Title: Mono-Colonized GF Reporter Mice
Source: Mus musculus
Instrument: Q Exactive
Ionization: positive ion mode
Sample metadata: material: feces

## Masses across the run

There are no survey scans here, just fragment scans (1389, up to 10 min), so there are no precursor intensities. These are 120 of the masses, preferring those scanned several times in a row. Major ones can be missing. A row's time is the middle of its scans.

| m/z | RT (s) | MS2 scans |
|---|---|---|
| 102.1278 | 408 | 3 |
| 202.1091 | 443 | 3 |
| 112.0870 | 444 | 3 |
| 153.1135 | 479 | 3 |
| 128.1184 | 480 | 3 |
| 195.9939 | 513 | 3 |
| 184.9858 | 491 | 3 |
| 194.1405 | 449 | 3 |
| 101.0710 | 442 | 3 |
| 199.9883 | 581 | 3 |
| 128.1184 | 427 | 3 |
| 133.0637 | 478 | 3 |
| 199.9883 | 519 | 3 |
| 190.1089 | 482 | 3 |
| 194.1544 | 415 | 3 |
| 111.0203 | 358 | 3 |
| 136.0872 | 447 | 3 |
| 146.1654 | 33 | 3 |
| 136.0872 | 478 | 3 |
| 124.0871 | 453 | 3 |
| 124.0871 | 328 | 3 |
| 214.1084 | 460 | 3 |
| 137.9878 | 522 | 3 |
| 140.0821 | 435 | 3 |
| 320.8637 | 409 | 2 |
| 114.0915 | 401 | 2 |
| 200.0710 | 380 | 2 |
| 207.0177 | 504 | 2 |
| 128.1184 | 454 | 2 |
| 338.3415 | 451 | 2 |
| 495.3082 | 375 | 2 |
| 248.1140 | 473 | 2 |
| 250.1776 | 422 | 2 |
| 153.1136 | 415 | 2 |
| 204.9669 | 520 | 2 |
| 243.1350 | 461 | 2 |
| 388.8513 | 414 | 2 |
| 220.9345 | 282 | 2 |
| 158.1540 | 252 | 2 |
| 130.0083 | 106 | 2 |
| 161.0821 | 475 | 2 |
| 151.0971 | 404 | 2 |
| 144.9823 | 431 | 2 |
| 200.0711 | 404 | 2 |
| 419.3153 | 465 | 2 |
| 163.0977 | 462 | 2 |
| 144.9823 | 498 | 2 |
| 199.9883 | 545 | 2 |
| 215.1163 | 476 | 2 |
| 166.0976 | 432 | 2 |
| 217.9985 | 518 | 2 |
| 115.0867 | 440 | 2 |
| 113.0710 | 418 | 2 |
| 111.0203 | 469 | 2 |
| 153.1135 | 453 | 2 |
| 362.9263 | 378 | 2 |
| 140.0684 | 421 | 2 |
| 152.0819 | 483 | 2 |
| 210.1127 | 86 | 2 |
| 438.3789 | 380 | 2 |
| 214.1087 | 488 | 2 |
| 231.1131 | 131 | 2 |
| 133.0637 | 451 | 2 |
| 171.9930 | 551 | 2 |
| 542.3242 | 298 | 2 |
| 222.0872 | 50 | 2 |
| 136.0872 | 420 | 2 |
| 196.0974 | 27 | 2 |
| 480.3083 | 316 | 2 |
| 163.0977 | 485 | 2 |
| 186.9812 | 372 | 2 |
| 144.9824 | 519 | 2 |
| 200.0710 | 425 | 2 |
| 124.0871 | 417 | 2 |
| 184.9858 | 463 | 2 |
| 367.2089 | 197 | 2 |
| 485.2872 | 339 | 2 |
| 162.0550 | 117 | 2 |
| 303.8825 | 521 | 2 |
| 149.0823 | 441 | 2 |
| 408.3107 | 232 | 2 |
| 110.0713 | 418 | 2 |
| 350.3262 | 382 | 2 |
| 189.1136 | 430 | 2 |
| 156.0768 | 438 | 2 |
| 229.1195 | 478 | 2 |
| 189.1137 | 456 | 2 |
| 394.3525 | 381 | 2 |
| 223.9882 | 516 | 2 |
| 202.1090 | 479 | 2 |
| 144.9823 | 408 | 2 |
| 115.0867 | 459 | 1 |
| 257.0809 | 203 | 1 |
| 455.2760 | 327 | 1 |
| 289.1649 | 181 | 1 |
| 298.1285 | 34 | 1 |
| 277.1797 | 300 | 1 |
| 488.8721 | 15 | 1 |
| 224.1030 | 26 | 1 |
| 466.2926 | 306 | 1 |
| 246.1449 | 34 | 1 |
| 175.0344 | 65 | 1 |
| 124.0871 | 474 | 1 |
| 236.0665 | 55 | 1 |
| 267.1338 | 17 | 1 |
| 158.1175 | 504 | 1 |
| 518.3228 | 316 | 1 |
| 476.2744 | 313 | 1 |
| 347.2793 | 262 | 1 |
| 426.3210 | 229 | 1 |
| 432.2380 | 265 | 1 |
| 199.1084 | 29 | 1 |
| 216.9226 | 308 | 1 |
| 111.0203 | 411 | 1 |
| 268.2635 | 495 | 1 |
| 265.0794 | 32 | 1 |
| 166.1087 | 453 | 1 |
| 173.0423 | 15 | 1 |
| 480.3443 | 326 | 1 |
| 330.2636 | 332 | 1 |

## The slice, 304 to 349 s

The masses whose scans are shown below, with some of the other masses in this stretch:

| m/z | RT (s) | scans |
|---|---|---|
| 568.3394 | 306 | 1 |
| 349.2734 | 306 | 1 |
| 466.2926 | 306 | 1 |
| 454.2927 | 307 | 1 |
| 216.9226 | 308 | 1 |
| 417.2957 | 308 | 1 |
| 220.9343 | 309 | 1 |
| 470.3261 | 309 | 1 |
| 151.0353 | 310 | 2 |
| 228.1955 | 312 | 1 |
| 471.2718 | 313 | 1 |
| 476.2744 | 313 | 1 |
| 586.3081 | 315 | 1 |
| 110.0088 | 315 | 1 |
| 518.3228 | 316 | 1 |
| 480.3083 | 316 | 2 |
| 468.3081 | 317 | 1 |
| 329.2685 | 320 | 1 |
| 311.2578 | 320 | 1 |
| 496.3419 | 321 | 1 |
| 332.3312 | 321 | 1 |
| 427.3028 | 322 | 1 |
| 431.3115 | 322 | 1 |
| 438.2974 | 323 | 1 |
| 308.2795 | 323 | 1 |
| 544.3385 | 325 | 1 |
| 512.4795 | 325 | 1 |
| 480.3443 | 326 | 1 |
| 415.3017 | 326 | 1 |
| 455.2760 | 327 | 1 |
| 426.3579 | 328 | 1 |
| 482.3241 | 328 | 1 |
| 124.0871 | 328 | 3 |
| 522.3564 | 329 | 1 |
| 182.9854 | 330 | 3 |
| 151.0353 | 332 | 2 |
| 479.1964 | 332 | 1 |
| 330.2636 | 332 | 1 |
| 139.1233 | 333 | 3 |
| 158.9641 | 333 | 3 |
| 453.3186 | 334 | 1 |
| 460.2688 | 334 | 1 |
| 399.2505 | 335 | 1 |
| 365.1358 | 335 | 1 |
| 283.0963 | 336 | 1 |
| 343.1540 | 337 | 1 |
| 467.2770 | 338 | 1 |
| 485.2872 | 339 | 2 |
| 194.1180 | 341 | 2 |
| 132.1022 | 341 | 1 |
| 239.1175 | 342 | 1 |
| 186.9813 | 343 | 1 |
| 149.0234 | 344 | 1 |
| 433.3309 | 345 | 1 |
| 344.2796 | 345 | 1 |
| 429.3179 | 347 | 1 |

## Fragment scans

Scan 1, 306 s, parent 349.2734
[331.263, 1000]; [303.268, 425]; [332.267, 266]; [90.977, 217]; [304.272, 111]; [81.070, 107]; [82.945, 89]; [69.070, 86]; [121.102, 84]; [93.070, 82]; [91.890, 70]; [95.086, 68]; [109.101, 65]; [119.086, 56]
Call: Composition C22H37O3+; not identified further.
Fragment ions:
69.070: C5H9+
81.070: C6H9+
93.070: C7H9+
95.086: C7H11+
109.101: C8H13+
119.086: C9H11+
121.102: C9H13+
303.268: C21H35O+ loss of CH2O2
331.263: C22H35O2+ loss of H2O

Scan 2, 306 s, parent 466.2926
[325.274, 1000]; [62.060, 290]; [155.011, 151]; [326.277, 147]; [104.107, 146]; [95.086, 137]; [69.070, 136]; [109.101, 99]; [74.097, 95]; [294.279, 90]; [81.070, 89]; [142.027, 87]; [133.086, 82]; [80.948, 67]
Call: Level 3: LPE 17:1 | C22H44NO7P | [M+H]+. Double-bond position and branching are not determined.
Fragment ions:
62.060: C2H8NO+
69.070: C5H9+
74.097: C4H12N+
81.070: C6H9+
95.086: C7H11+
109.101: C8H13+
133.086: C6H13O3+
142.027: C2H9NO4P+
155.011: C3H8O5P+
294.279: C19H36NO+
325.274: C20H37O3+

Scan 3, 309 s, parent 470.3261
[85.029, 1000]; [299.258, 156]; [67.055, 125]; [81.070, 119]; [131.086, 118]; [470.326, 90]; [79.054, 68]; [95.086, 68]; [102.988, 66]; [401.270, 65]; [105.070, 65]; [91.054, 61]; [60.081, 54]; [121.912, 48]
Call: Composition C29H44NO4+; not identified further.
Fragment ions:
60.081: C3H10N+
67.055: C5H7+
79.054: C6H7+
81.070: C6H9+
85.029: C4H5O2+
91.054: C7H7+
95.086: C7H11+
105.070: C8H9+
131.086: C10H11+
299.258: C18H35O3+
401.270: C25H37O4+ loss of C4H7N
470.326: C29H44NO4+ (precursor)

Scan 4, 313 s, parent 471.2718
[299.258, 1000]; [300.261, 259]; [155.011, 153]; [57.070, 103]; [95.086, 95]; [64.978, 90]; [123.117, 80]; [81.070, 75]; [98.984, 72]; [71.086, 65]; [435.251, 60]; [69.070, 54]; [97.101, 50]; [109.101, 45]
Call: [M+H]+ of LPG 15:0, C21H43O9P.
Fragment ions:
57.070: C4H9+
69.070: C5H9+
71.086: C5H11+
81.070: C6H9+
95.086: C7H11+
97.101: C7H13+
98.984: H4O4P+
109.101: C8H13+
123.117: C9H15+
155.011: C3H8O5P+
299.258: C18H35O3+
435.251: C21H40O7P+ loss of 2 H2O

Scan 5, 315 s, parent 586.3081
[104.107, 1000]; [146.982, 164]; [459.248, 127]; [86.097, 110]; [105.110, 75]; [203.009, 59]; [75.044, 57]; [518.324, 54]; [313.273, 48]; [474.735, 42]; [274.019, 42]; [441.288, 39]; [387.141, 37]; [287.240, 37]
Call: Fragments with one fitting formula: 104.107 C5H14NO+, 86.097 C5H12N+, 75.044 C3H7O2+. Formula: undetermined. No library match.

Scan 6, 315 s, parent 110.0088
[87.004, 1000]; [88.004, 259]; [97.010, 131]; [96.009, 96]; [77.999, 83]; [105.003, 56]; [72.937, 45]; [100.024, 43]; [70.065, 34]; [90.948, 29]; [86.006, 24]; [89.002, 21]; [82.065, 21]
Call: Probably not a sample metabolite as such: magnesium adduct ion, MgC3H4NO2+.

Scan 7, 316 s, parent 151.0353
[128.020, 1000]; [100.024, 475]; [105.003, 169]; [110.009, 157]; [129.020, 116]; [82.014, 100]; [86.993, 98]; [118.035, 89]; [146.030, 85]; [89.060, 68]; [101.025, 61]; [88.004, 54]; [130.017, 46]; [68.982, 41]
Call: Probably not a sample metabolite as such: magnesium adduct ion, MgC5H7N2O2+.

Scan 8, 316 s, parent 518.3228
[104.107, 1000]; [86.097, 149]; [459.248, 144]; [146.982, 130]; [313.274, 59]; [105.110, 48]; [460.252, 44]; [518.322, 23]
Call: Lipid LPC 16:0 (C24H50NO7P, [M+Na]+), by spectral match. Branching and the place of the chain on the backbone are not determined.
Fragment ions:
86.097: C5H12N+
104.107: C5H14NO+
146.982: C2H5NaO4P+
313.274: C19H37O3+
459.248: C21H41NaO7P+ loss of C3H9N
518.322: C24H50NNaO7P+ (precursor)

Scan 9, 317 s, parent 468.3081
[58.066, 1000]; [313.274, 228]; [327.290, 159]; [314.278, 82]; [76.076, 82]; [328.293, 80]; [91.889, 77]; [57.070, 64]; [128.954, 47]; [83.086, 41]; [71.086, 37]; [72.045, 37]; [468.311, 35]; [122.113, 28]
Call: Composition C22H47NO7P+; not identified further. Likely class: Glycerophospholipids.
Fragment ions:
57.070: C4H9+
58.066: C3H8N+
76.076: C3H10NO+
83.086: C6H11+
313.274: C19H37O3+
327.290: C20H39O3+
468.311: C22H47NO7P+ (precursor)

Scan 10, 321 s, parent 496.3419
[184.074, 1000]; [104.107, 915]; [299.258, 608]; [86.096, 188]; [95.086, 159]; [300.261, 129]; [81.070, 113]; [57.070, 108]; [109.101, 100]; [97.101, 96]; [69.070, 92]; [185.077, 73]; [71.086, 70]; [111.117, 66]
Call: Comes out with scan 8, and the two masses fit one molecule, C24H50NO7P, as [M+Na]+ there and [M+H]+ here. Going by this scan only: Ranked ion formulas (unconfirmed): C31H46NO4+ 0.87. If right, neutral C31H45NO4, [M+H]+. Under C31H46NO4+: fragments: 299.258 C18H35O3+, 111.117 C8H15+, 109.101 C8H13+, 104.107 C5H14NO+, 97.101 C7H13+, 95.086 C7H11+, 86.096 C5H12N+, 81.070 C6H9+, 71.086 C5H11+, 69.070 C5H9+, 57.070 C4H9+. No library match.

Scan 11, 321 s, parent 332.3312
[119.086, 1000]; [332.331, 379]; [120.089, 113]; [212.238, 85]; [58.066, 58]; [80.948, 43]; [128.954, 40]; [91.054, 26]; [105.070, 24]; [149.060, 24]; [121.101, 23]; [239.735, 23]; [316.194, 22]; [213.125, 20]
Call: [M]+ of C23H42N; probably dodecyl-[(4-ethylphenyl)methyl]-dimethylazanium, CCCCCCCCCCCC[N+](C)(C)Cc1ccc(CC)cc1 or a near isomer.
Fragment ions:
58.066: C3H8N+
119.086: C9H11+
212.238: C14H30N+
332.331: C23H42N+ (precursor)

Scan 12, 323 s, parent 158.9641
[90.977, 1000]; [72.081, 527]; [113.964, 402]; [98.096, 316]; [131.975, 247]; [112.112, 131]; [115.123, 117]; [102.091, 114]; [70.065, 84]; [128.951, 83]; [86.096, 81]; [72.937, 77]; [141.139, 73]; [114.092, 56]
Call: Formula: undetermined. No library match.

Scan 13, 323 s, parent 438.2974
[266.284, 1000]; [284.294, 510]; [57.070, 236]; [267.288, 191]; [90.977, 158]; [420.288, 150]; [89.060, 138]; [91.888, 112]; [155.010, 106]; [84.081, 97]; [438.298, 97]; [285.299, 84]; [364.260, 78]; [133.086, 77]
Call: [M+H]+ of C21H44NO6P. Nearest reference: LPE O-16:1; the fit is partial.
Fragment ions:
84.081: C5H10N+
155.010: C3H8O5P+
266.284: C18H36N+
284.294: C18H38NO+
364.260: C18H39NO4P+ loss of C3H6O2
438.298: C21H45NO6P+ (precursor)

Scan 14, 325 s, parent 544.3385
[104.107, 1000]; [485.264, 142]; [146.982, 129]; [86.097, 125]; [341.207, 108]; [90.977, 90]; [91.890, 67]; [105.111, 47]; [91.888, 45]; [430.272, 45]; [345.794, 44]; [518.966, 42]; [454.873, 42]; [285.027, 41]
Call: A weak lead: LPC 18:1, C26H52NO7P, [M+Na]+.
Fragment ions:
86.097: C5H12N+
104.107: C5H14NO+
146.982: C2H5NaO4P+
430.272: C22H41NO5P+
485.264: C23H43NaO7P+ loss of C3H9N

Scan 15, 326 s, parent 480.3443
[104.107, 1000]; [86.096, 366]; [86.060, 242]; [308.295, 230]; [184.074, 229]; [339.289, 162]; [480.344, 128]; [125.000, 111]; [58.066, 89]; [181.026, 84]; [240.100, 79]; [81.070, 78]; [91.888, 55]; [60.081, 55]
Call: C24H51NO6P+; most likely C24H50NO6P as [M+H]+. No structure assigned.
Fragment ions:
58.066: C3H8N+
60.081: C3H10N+
81.070: C6H9+
86.060: C4H8NO+
86.096: C5H12N+
104.107: C5H14NO+
125.000: C2H6O4P+
181.026: C5H10O5P+
184.074: C5H15NO4P+
240.100: C8H19NO5P+
308.295: C20H38NO+
339.289: C21H39O3+
480.344: C24H51NO6P+ (precursor)

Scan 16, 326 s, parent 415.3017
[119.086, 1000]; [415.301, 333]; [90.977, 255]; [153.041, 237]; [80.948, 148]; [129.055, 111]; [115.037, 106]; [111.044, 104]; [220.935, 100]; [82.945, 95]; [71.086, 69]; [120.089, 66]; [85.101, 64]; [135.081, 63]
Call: Fragments with one fitting formula: 135.081 C9H11O+, 129.055 C6H9O3+, 119.086 C9H11+, 111.044 C6H7O2+, 85.101 C6H13+, 71.086 C5H11+. Formula: undetermined. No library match.

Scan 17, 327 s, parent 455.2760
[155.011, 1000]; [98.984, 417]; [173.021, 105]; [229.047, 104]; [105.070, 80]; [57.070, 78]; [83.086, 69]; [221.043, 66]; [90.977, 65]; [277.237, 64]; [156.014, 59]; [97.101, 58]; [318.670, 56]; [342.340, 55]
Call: C21H44O8P+; most likely C21H43O8P as [M+H]+. No structure assigned.
Fragment ions:
57.070: C4H9+
83.086: C6H11+
97.101: C7H13+
98.984: H4O4P+
105.070: C8H9+
155.011: C3H8O5P+
173.021: C3H10O6P+
221.043: C4H14O8P+
229.047: C6H14O7P+
277.237: C15H33O4+

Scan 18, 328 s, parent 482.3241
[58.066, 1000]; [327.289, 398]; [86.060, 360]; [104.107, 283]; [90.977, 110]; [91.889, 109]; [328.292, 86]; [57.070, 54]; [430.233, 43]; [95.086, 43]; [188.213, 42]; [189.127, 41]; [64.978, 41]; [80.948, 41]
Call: Tentative composition C23H49NO7P+. Another ion of the same compound would help confirm this.
Fragment ions:
57.070: C4H9+
58.066: C3H8N+
86.060: C4H8NO+
95.086: C7H11+
104.107: C5H14NO+
189.127: C13H17O+
327.289: C20H39O3+

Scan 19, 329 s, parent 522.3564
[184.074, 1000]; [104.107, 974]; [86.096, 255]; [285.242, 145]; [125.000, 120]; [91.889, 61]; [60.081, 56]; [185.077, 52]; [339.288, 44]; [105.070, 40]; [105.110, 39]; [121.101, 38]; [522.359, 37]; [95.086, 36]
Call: Elutes with scan 14, and together they fit one molecule, C26H52NO7P, as [M+Na]+ there and [M+H]+ here. lysophosphatidylcholine; LPC 18:1; C26H52NO7P; [M+H]+. The chain is known only by its carbons and double bonds.
Fragment ions:
60.081: C3H10N+
86.096: C5H12N+
104.107: C5H14NO+
105.070: C8H9+
125.000: C2H6O4P+
184.074: C5H15NO4P+
285.242: C17H33O3+
522.359: C26H53NO7P+ (precursor)

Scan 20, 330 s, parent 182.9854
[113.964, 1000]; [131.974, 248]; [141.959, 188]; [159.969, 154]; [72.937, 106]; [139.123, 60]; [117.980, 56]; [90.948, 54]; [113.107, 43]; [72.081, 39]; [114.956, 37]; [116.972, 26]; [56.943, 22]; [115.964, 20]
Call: Likely inorganic or metal-containing ion.

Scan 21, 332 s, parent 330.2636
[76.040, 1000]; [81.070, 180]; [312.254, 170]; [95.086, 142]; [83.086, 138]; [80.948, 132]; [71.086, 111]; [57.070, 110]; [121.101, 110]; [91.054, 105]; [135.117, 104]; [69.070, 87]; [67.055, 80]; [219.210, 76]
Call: Formula C18H35NO4, ion [M+H]+. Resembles 3-hydroxyhexadecanoyl glycine (C(NC(=O)CC(O)CCCCCCCCCCCCC)C(=O)O) but not peak for peak; possibly an isomer. Chain, branch and double-bond positions are not determined.
Fragment ions:
57.070: C4H9+
67.055: C5H7+
69.070: C5H9+
71.086: C5H11+
76.040: C2H6NO2+
81.070: C6H9+
83.086: C6H11+
95.086: C7H11+
121.101: C9H13+
135.117: C10H15+
219.210: C16H27+
312.254: C18H34NO3+ loss of H2O

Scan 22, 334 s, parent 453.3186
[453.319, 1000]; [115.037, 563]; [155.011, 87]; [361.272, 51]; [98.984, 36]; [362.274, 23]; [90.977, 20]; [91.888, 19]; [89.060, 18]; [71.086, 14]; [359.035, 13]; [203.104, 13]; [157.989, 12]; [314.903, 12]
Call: C24H46NaO6+; most likely C24H46O6 as [M+Na]+. No structure assigned.
Fragment ions:
115.037: C3H8NaO3+
361.272: C21H38NaO3+ loss of C3H8O3
453.319: C24H46NaO6+ (precursor)

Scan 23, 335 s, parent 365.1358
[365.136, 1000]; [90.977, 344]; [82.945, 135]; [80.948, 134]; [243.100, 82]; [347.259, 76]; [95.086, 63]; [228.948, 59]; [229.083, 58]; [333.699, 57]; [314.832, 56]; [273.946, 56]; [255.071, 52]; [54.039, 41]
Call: Tentative composition C20H22NaO5+. This scan alone may not settle the call.

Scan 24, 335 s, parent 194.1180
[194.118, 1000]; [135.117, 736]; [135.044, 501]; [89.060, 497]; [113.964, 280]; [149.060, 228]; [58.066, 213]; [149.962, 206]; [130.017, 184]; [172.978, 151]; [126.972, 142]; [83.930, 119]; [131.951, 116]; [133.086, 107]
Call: Tentative composition C11H16NO2+. This scan alone may not settle the call.
Fragment ions:
58.066: C3H8N+
135.044: C8H7O2+ loss of C3H9N
135.117: C10H15+ loss of CHNO2
149.060: C9H9O2+ loss of C2H7N
194.118: C11H16NO2+ (precursor)
Candidates, with the chance of each:
(3-carboxyphenyl)methyl-trimethylazanium, C[N+](C)(C)Cc1cccc(C(=O)O)c1 as [M]+: 24%
(4-carboxyphenyl)methyl-trimethylazanium, C[N+](C)(C)Cc1ccc(C(=O)O)cc1 as [M]+: 13%
1,3-Benzodioxolylbutanamine, CCC(N)Cc1ccc2c(c1)OCO2 as [M+H]+: 5%
none of these: 58%

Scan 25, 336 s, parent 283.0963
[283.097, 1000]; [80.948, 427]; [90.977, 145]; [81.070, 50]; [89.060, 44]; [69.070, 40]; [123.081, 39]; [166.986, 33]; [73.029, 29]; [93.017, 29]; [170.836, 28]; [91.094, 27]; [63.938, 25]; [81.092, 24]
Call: Tentative composition C17H15O4+. This scan alone may not settle the call.

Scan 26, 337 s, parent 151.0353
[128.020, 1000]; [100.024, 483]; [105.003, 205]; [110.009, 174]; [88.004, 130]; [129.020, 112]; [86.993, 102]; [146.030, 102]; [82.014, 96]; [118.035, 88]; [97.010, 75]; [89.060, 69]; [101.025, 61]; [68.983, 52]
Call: Probably not a sample metabolite as such: magnesium adduct ion, MgC5H7N2O2+.

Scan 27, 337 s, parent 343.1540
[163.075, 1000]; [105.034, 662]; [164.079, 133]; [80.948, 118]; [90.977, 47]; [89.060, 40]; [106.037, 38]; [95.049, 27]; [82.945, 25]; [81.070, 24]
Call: Tentatively Di(propylene glycol) dibenzoate, CC(COCC(C)OC(=O)c1ccccc1)OC(=O)c1ccccc1 (C20H22O5, [M+H]+).
Fragment ions:
105.034: C7H5O+
163.075: C10H11O2+
Candidates for C20H22O5 [M+H]+, with the chance of each:
Di(propylene glycol) dibenzoate, CC(COCC(C)OC(=O)c1ccccc1)OC(=O)c1ccccc1: 60%
2-(2-benzoyloxypropoxy)propyl benzoate, CC(COC(=O)c1ccccc1)OCC(C)OC(=O)c1ccccc1: 11%
3-(3-benzoyloxypropoxy)propyl benzoate, O=C(OCCCOCCCOC(=O)c1ccccc1)c1ccccc1: 10%
2-(1-benzoyloxypropan-2-yloxy)propyl benzoate, CC(COC(=O)c1ccccc1)OC(C)COC(=O)c1ccccc1: 9%
none of these: 10%

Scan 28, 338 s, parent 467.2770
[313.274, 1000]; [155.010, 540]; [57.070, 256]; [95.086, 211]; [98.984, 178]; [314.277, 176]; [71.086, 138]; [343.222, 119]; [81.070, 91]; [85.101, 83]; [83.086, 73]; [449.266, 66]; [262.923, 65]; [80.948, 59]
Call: Tentative composition C22H44O8P+.
Fragment ions:
57.070: C4H9+
71.086: C5H11+
81.070: C6H9+
83.086: C6H11+
85.101: C6H13+
95.086: C7H11+
98.984: H4O4P+
155.010: C3H8O5P+
313.274: C19H37O3+
449.266: C22H42O7P+ loss of H2O

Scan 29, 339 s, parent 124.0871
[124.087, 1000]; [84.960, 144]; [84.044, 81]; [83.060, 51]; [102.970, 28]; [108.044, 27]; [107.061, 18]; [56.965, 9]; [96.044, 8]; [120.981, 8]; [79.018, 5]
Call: Tentative composition C6H10N3+. The call may need more than this one scan.

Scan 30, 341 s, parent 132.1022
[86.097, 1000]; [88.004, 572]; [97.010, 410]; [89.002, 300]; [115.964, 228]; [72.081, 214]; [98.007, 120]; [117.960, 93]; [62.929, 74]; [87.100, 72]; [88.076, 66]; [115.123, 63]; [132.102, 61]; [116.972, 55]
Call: C6H14NO2+; most likely C6H13NO2 as [M+H]+. No structure assigned. Some main peaks are unassigned, so the spectrum may be mixed.

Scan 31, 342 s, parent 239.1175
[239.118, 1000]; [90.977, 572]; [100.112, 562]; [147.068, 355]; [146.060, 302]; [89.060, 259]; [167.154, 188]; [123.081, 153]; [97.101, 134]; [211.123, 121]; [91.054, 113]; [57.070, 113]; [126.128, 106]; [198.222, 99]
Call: Tentative composition C15H15N2O+. The call may need more than this one scan.

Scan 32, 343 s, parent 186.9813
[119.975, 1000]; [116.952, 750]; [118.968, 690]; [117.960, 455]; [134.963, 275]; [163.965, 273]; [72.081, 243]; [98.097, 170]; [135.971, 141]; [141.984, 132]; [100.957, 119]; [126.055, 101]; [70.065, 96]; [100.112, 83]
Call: Likely inorganic or metal-containing ion.

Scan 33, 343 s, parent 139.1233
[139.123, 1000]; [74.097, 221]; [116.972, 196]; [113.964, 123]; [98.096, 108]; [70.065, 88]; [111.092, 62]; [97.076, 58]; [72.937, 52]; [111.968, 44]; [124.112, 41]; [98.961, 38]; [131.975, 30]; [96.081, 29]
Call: Tentative composition C8H15N2+. The call may need more than this one scan.

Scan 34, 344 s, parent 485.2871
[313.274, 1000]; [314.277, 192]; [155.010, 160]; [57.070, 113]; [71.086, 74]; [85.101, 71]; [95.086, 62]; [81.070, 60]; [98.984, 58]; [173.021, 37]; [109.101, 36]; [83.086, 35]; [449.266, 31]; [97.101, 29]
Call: Tentative: LPG 16:0 (C22H45O9P, [M+H]+).
Fragment ions:
109.101: C8H13+
155.010: C3H8O5P+
173.021: C3H10O6P+
313.274: C19H37O3+
449.266: C22H42O7P+ loss of 2 H2O

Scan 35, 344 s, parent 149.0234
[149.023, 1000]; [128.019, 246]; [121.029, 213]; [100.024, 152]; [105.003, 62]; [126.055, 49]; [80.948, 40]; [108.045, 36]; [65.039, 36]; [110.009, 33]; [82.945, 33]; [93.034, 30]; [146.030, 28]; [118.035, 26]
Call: Composition C8H5O3+; not identified further. This scan alone may not settle the call.

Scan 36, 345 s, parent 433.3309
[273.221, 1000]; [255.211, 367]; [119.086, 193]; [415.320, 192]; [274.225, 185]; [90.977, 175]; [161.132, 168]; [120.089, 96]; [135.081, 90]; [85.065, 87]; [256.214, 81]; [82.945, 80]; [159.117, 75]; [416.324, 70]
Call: Composition C27H45O4+; not identified further.
Fragment ions:
85.065: C5H9O+
119.086: C9H11+
135.081: C9H11O+
159.117: C12H15+
161.132: C12H17+
255.211: C19H27+
273.221: C19H29O+
415.320: C27H43O3+ loss of H2O

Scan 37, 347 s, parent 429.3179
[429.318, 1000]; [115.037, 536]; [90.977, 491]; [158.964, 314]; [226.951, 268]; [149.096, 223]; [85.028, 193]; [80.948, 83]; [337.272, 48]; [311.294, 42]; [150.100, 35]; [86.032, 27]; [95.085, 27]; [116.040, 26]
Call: Tentative composition C22H46NaO6+. Another ion of the same compound would help confirm this.

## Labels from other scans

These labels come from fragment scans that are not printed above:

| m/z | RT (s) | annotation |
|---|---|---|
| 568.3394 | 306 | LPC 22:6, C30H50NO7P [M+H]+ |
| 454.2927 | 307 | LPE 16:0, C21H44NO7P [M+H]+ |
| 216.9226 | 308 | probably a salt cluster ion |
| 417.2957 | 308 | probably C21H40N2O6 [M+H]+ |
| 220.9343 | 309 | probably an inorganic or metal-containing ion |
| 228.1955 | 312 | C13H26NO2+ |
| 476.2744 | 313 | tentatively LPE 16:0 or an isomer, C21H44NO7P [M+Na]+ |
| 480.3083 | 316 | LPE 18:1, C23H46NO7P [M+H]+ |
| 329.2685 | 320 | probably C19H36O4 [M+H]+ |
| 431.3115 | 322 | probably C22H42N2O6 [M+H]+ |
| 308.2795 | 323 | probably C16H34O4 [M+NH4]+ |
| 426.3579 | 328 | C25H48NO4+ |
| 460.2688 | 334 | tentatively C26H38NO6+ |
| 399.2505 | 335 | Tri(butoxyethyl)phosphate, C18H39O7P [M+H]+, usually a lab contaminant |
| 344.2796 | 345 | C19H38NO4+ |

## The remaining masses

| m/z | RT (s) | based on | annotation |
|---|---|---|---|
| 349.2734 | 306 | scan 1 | C22H37O3+ |
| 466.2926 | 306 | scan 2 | LPE 17:1, C22H44NO7P [M+H]+ |
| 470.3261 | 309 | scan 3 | C29H44NO4+ |
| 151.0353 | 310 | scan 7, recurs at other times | probably a magnesium adduct ion (perhaps background, or a peak's tail) |
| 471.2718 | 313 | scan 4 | LPG 15:0, C21H43O9P [M+H]+ |
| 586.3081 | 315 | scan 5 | unassigned |
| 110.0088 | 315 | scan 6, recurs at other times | probably a magnesium adduct ion (perhaps background, or a peak's tail) |
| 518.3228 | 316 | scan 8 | putatively LPC 16:0, C24H50NO7P [M+Na]+ |
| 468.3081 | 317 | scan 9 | C22H47NO7P+ |
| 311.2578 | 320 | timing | probably [M+H-H2O]+ of the molecule that gives 329.2685 (C19H36O4) |
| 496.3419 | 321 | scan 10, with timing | probably [M+H]+ of the molecule that gives 518.3228 (putatively LPC 16:0) |
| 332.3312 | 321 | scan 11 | likely dodecyl-[(4-ethylphenyl)methyl]-dimethylazanium or an isomer, C23H42N [M]+, usually a lab contaminant |
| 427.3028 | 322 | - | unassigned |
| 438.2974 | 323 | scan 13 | tentatively LPE O-16:1 or an isomer, C21H44NO6P [M+H]+ |
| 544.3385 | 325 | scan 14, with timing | probably [M+Na]+ of the molecule that gives 522.3564 (LPC 18:1) |
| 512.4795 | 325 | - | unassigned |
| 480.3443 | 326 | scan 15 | probably C24H50NO6P [M+H]+ |
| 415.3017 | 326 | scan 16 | unassigned |
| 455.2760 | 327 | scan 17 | probably C21H43O8P [M+H]+ |
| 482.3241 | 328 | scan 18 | tentatively C23H49NO7P+ |
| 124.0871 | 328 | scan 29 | tentatively C6H10N3+ |
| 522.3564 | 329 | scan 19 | LPC 18:1, C26H52NO7P [M+H]+ |
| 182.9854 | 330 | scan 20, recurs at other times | probably an inorganic or metal-containing ion (perhaps background, or a peak's tail) |
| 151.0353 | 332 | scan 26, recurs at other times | probably a magnesium adduct ion (perhaps background, or a peak's tail) |
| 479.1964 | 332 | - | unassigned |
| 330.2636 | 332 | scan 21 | tentatively 3-hydroxyhexadecanoyl glycine or an isomer, C18H35NO4 [M+H]+ |
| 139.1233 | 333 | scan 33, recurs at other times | tentatively C8H15N2+ (perhaps background, or a peak's tail) |
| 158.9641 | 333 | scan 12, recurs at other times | unassigned (perhaps background, or a peak's tail) |
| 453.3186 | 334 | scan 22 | probably C24H46O6 [M+Na]+ |
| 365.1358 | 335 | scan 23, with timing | probably [M+Na]+ of the molecule that gives 343.1540 (tentatively Di(propylene glycol) dibenzoate), usually a lab contaminant |
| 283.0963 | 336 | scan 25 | tentatively C17H15O4+ |
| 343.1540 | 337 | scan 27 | tentatively Di(propylene glycol) dibenzoate, C20H22O5 [M+H]+, usually a lab contaminant |
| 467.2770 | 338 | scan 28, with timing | probably [M+H-H2O]+ of the molecule that gives 485.2872 (tentatively LPG 16:0 or an isomer) |
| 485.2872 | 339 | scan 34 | tentatively LPG 16:0 or an isomer, C22H45O9P [M+H]+ |
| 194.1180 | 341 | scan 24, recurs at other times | tentatively C11H16NO2+ (perhaps background, or a peak's tail) |
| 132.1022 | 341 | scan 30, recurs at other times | probably C6H13NO2 [M+H]+ (the spectrum may be mixed) (perhaps background, or a peak's tail) |
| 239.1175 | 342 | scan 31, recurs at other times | tentatively C15H15N2O+ (perhaps background, or a peak's tail) |
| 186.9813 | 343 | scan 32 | probably an inorganic or metal-containing ion |
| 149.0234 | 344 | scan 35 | probably C8H5O3+ |
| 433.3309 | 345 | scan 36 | C27H45O4+ |
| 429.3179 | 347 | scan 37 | tentatively C22H46NaO6+ |

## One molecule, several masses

- At 316 s, 2 masses probably come from one molecule, putatively LPC 16:0 (C24H50NO7P): 518.3228 [M+Na]+ and 496.3419 [M+H]+.
- At 320 s, 2 masses probably come from one molecule, C19H36O4: 329.2685 [M+H]+ and 311.2578 [M+H-H2O]+.
- At 329 s, 2 masses probably come from one molecule, LPC 18:1 (C26H52NO7P): 522.3564 [M+H]+ and 544.3385 [M+Na]+.
- At 337 s, 2 masses probably come from one molecule, tentatively Di(propylene glycol) dibenzoate (C20H22O5), usually a lab contaminant: 343.1540 [M+H]+ and 365.1358 [M+Na]+.
- At 339 s, 2 masses probably come from one molecule, tentatively LPG 16:0 or an isomer (C22H45O9P): 485.2872 [M+H]+ and 467.2770 [M+H-H2O]+.